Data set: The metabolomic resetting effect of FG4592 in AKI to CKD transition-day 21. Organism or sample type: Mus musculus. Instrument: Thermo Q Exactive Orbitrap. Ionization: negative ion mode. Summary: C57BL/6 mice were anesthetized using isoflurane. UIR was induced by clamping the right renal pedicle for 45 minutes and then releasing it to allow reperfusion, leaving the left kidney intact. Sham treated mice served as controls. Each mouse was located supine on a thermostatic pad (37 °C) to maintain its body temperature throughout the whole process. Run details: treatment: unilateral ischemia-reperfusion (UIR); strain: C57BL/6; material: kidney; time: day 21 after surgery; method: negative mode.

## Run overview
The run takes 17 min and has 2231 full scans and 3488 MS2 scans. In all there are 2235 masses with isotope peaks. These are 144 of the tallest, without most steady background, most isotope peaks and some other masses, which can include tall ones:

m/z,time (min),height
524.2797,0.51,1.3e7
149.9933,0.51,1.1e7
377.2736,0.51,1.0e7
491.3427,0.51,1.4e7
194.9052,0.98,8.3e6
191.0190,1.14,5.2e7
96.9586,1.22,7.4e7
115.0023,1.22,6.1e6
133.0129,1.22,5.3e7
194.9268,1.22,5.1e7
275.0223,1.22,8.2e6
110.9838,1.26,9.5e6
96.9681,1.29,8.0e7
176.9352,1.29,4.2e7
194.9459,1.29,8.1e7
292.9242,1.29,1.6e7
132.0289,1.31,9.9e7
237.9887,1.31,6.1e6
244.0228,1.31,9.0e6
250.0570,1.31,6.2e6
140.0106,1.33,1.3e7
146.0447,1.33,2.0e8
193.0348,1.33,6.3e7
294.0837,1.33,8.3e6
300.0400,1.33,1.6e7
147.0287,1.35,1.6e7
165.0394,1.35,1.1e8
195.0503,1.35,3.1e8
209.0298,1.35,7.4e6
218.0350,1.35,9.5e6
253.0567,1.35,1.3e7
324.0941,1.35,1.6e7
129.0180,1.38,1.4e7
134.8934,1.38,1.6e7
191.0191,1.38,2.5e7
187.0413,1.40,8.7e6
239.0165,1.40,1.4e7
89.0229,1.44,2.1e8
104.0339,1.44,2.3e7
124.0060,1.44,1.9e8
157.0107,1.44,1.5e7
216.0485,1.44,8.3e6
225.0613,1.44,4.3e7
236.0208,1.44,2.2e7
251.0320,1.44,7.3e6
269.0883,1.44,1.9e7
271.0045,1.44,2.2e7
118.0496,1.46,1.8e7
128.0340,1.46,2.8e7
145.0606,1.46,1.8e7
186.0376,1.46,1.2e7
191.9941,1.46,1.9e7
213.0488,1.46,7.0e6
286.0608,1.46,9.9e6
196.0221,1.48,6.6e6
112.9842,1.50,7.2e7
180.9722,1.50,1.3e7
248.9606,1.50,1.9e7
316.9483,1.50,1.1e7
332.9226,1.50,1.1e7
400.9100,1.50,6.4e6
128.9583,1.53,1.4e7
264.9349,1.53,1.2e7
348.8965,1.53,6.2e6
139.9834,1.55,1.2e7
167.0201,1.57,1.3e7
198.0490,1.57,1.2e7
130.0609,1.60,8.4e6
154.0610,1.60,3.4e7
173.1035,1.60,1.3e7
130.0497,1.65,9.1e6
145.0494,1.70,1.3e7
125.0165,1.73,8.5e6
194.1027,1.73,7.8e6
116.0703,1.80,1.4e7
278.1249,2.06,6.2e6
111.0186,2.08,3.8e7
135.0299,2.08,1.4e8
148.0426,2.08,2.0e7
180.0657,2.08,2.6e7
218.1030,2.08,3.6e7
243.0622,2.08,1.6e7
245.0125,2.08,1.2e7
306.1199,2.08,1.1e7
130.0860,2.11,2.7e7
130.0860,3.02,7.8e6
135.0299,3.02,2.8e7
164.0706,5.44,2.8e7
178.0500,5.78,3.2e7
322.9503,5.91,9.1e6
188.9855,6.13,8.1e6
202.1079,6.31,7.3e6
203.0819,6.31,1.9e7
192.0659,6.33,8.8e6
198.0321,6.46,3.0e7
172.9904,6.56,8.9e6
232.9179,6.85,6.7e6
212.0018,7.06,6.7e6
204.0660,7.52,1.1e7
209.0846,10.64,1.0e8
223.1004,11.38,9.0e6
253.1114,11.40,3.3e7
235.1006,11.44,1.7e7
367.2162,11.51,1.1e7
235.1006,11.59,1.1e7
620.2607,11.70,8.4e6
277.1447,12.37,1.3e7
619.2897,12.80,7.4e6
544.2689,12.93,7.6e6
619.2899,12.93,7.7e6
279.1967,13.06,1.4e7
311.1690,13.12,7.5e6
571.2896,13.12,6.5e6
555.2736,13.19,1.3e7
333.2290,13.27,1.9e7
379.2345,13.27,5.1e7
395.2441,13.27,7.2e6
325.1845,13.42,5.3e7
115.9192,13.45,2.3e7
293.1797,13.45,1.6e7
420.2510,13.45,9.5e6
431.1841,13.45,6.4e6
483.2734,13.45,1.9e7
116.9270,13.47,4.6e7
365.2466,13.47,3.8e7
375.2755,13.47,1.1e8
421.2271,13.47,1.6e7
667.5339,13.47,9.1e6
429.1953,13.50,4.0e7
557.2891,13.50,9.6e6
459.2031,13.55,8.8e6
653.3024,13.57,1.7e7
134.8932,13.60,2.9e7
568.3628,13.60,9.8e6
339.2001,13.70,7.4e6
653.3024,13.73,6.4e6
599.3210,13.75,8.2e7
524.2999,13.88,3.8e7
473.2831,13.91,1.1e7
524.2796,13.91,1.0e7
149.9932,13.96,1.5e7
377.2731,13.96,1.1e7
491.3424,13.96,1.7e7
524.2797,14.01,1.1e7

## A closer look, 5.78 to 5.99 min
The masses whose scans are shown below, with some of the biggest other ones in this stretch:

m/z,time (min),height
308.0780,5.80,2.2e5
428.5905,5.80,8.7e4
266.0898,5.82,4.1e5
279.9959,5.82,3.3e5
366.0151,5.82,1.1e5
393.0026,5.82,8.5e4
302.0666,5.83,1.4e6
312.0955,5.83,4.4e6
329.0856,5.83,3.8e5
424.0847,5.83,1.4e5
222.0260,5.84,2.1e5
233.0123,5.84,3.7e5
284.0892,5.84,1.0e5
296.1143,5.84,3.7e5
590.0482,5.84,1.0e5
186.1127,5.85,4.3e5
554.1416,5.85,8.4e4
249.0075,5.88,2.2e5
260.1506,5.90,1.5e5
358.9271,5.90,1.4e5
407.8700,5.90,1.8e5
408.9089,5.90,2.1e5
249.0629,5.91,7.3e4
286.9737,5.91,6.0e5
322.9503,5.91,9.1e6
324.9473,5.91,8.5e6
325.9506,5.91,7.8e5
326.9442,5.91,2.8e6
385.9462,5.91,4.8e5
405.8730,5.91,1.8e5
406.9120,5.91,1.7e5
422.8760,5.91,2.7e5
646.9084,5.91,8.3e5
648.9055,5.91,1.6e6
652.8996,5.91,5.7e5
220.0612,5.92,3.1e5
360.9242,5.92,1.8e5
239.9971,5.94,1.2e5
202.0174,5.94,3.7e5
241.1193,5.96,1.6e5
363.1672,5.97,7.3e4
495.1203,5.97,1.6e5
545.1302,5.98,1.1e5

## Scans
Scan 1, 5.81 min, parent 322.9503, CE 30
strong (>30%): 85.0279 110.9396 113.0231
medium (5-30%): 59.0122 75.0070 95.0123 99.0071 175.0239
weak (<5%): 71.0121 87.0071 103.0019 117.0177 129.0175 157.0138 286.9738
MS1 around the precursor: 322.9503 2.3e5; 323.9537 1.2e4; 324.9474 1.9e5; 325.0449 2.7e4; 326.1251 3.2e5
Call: [M-H]- of C8H11Cl3O7; a weak lead is Urochloralic acid, O=C(O)C1OC(OCC(Cl)(Cl)Cl)C(O)C(O)C1O or something close to it. Confidence 0.51. Likely class: Organooxygen compounds.
Peaks: 175.0239 = C6H7O6- (C2H3Cl3O lost); 113.0231 = C5H5O3-; 110.9396 = C2HCl2O-; 99.0071 = C4H3O3-; 95.0123 = C5H3O2-; 85.0279 = C4H5O2-; 75.0070 = C2H3O3-; 71.0121 = C3H3O2-; 59.0122 = C2H3O2-
Structure candidates for C8H11Cl3O7 [M-H]-, most likely first: Urochloralic acid, O=C(O)C1OC(OCC(Cl)(Cl)Cl)C(O)C(O)C1O: 33%; O=C(O)C1OC(OC(Cl)(Cl)CCl)C(O)C(O)C1O: 12%; O=C(O)C1OC(OC(Cl)C(Cl)Cl)C(O)C(O)C1O (in silico): 5%; other: 50%

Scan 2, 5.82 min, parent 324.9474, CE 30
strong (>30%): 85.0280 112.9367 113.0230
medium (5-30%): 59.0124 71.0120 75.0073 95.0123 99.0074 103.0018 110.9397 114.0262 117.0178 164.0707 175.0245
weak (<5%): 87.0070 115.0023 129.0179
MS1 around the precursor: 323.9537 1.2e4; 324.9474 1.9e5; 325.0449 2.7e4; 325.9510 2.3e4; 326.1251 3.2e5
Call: Low-mass fragments fit 103.0018 C3H3O4-, 75.0073 C2H3O3-, 71.0120 C3H3O2-, 59.0124 C2H3O2-. No formula scored well. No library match.

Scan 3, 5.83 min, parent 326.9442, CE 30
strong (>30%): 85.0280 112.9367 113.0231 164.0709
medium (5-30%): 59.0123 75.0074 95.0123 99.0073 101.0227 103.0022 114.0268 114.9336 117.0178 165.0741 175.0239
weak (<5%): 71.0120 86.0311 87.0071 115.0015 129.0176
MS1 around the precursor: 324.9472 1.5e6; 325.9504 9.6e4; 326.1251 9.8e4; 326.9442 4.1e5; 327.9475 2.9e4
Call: Low-mass fragments fit 103.0022 C3H3O4-, 75.0074 C2H3O3-, 59.0123 C2H3O2-. No formula scored well. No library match.

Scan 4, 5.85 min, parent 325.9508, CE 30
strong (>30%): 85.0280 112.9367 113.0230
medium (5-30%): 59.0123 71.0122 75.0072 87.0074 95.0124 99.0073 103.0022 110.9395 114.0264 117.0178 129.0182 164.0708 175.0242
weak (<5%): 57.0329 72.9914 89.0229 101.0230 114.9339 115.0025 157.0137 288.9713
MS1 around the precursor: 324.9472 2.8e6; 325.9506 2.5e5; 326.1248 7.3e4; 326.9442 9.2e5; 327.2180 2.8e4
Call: Low-mass fragments fit 103.0022 C3H3O4-, 87.0074 C3H3O3-, 75.0072 C2H3O3-, 71.0122 C3H3O2-, 59.0123 C2H3O2-. No formula scored well. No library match.

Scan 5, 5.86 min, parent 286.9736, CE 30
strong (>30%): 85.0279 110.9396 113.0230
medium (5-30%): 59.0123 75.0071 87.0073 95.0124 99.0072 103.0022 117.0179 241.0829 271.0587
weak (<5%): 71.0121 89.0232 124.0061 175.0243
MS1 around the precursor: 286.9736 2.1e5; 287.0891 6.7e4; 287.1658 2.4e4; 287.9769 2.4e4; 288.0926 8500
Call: Mass differences fit C6H8O6 to 110.9396. Low-mass fragments fit 75.0071 C2H3O3-, 59.0123 C2H3O2-. Tentative formulas, best first: C6H9O9P2- 0.23. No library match.

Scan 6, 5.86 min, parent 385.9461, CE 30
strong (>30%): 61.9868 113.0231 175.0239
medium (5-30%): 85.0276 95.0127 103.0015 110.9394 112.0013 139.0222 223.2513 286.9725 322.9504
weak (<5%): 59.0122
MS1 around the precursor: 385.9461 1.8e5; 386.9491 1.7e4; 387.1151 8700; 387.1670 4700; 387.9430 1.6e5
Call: Comes out with scan 1, and together they fit one molecule, C8H11Cl3O7, as [M-H]- there and [M+NO3]- here. From this scan alone: Low-mass fragments fit 112.0013 C4H2NO3-, 103.0015 C3H3O4-. Tentative formulas, best first: C14H6Cl2NO8- 0.12; C11H10Cl2NO8S- 0.09. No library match.

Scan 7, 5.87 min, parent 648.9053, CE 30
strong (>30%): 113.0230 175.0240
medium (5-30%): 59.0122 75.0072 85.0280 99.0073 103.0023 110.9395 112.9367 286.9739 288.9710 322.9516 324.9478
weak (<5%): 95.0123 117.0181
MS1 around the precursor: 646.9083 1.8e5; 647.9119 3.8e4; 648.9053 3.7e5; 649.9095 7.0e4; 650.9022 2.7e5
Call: Low-mass fragments fit 103.0023 C3H3O4-, 75.0072 C2H3O3-, 59.0122 C2H3O2-. Tentative formulas, best first: C16H11O24P2- 0.19. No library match.

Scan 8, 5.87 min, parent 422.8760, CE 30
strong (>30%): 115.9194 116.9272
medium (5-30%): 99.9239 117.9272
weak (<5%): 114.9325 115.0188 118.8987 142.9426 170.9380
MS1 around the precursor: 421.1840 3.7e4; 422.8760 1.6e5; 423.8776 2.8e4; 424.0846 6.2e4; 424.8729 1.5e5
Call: Reads as inorganic or metal-containing ion. Confidence 0.80.

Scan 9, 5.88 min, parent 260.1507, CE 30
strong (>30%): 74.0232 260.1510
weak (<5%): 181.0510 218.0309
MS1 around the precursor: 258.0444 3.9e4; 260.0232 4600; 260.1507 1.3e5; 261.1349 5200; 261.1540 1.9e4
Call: C12H22NO5-; most likely C12H23NO5 as [M-H]-. No structure assigned. A better scan would help confirm this. Confidence 0.90.
Peaks: 74.0232 = C2H4NO2- (C10H18O3 lost)

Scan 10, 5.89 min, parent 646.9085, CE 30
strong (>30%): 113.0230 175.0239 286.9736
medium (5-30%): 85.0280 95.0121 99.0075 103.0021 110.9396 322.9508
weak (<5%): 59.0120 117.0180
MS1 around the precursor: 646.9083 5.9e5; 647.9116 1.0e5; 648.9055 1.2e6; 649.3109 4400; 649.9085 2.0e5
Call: Appears at about the same time as scan 1, and the two masses fit one molecule, C8H11Cl3O7, as [M-H]- there and [2M-H]- here. So this ion is probably C16H21Cl6O14-.
Peaks: 175.0239 = C6H7O6-; 113.0230 = C5H5O3-; 110.9396 = C2HCl2O-; 103.0021 = C3H3O4-; 99.0075 = C4H3O3-; 95.0121 = C5H3O2-; 85.0280 = C4H5O2-; 59.0120 = C2H3O2-

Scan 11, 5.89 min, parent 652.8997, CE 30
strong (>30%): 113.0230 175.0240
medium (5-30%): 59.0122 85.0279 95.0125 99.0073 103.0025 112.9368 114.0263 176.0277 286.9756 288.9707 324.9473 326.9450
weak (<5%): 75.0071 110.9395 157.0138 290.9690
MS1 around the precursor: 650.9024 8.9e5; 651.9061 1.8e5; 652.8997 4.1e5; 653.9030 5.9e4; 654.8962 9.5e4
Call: Low-mass fragments fit 103.0025 C3H3O4-, 59.0122 C2H3O2-. No formula scored well. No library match.

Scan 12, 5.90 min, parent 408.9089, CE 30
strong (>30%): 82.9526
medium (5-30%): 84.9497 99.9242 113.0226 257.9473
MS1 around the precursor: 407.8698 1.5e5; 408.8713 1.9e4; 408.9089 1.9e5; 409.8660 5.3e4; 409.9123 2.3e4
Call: Reads as inorganic or metal-containing ion. Confidence 0.80.

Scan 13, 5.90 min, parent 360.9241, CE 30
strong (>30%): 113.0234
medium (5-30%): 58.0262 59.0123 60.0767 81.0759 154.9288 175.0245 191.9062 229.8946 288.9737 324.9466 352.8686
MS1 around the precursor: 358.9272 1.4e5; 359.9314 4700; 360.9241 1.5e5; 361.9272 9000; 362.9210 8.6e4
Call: Mass differences fit HCl to 324.9466. Low-mass fragments fit 59.0123 C2H3O2-. No formula scored well. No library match.

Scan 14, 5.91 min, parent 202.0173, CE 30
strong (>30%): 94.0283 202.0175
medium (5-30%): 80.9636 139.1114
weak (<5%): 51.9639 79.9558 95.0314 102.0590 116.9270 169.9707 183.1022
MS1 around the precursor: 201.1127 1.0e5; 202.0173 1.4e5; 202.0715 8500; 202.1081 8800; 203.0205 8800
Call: C7H8NO4S-; most likely C7H9NO4S as [M-H]-. No structure assigned. Confidence 0.88.
Peaks: 202.0175 = C7H8NO4S- precursor; 94.0283 = C5H4NO- (C2H4O3S lost); 80.9636 = HO3S- (C7H7NO lost)

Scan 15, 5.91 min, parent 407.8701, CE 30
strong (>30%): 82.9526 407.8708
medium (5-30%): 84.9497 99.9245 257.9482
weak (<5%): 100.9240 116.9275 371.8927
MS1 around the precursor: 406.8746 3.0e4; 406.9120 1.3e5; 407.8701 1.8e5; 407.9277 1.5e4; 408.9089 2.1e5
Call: Reads as inorganic or metal-containing ion. Confidence 0.80.

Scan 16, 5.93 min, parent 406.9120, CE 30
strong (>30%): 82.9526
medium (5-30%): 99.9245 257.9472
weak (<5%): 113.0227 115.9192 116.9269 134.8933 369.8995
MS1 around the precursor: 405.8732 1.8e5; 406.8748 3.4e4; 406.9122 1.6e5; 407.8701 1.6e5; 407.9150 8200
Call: Reads as inorganic or metal-containing ion. Confidence 0.80.

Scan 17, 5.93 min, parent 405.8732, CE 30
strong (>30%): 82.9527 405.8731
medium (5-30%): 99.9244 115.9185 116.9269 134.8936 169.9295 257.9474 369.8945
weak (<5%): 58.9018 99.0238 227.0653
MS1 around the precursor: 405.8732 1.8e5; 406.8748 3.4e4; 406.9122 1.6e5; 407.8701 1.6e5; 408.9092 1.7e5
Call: Reads as inorganic or metal-containing ion. Confidence 0.80.

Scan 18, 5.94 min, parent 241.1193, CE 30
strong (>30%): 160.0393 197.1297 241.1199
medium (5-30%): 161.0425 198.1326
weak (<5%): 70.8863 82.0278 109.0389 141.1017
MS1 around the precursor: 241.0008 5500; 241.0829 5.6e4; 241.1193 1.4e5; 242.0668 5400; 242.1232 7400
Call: C11H17N2O4-; most likely C11H18N2O4 as [M-H]-. No structure assigned. Confidence 0.91. Likely class: Carboxylic acids and derivatives. A better scan would help confirm this.
Peaks: 241.1199 = C11H17N2O4- precursor; 197.1297 = C10H17N2O2- (CO2 lost); 160.0393 = C9H6NO2-; 109.0389 = C5H5N2O- (C6H12O3 lost); 82.0278 = C4H4NO- (C7H13NO3 lost)
Structure candidates for C11H18N2O4 [M-H]-, most likely first: Pyroglutamylleucine, CC(C)CC(NC(=O)C1CCC(=O)N1)C(=O)O: 37%; PyroglutamylIsoleucine, CCC(C)C(NC(=O)C1CCC(=O)N1)C(=O)O: 25%; 2-[(5-oxopyrrolidine-2-carbonyl)amino]hexanoic acid, CCCCC(NC(=O)C1CCC(=O)N1)C(=O)O: 5%; other: 33%

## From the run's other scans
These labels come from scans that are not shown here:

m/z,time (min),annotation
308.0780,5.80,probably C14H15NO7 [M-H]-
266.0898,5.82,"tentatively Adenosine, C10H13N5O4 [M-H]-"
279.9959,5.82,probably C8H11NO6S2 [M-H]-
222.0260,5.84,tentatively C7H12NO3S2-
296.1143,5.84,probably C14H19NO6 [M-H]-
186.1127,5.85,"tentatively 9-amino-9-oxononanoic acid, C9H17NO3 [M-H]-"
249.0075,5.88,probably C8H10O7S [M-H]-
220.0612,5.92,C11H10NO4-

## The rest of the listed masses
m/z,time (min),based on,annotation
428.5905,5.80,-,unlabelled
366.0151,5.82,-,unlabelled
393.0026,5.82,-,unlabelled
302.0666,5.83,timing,probably [M+Cl]- of the molecule that gives 266.0898 (tentatively Adenosine)
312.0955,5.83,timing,probably [M+HCOO]- of the molecule that gives 266.0898 (tentatively Adenosine)
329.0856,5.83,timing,probably [M+NO3]- of the molecule that gives 266.0898 (tentatively Adenosine)
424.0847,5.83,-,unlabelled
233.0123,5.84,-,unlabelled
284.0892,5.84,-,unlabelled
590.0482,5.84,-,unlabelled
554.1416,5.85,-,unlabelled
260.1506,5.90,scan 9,probably C12H23NO5 [M-H]-
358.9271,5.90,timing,probably [M+Cl]- of the molecule that gives 322.9503 (tentatively Urochloralic acid or an isomer)
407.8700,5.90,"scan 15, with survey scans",probably an isotope peak of 405.8730
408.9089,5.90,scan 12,probably an inorganic or metal-containing ion
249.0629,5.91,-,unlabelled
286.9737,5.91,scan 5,unlabelled
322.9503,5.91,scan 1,"tentatively Urochloralic acid or an isomer, C8H11Cl3O7 [M-H]-"
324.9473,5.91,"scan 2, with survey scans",probably an isotope peak of 322.9503
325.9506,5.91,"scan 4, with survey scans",probably an isotope peak of 322.9503
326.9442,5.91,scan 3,unlabelled
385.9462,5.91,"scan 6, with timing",probably [M+NO3]- of the molecule that gives 322.9503 (tentatively Urochloralic acid or an isomer)
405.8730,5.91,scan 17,probably an inorganic or metal-containing ion
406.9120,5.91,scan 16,probably an inorganic or metal-containing ion
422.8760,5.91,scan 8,probably an inorganic or metal-containing ion
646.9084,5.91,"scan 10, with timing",probably [2M-H]- of the molecule that gives 322.9503 (tentatively Urochloralic acid or an isomer)
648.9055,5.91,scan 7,unlabelled
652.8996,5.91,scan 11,unlabelled
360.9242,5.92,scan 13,unlabelled
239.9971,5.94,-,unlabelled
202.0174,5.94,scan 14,probably C7H9NO4S [M-H]-
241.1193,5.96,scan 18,probably C11H18N2O4 [M-H]-
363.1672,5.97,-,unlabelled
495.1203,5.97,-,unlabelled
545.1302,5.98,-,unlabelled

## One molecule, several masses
- At 5.82 min, 4 masses probably come from one molecule, tentatively Adenosine (C10H13N5O4): 266.0898 [M-H]-, 312.0955 [M+HCOO]-, 302.0666 [M+Cl]- and 329.0856 [M+NO3]-.
- At 5.91 min, 4 masses probably come from one molecule, tentatively Urochloralic acid or an isomer (C8H11Cl3O7): 322.9503 [M-H]-, 358.9271 [M+Cl]-, 385.9462 [M+NO3]- and 646.9084 [2M-H]-.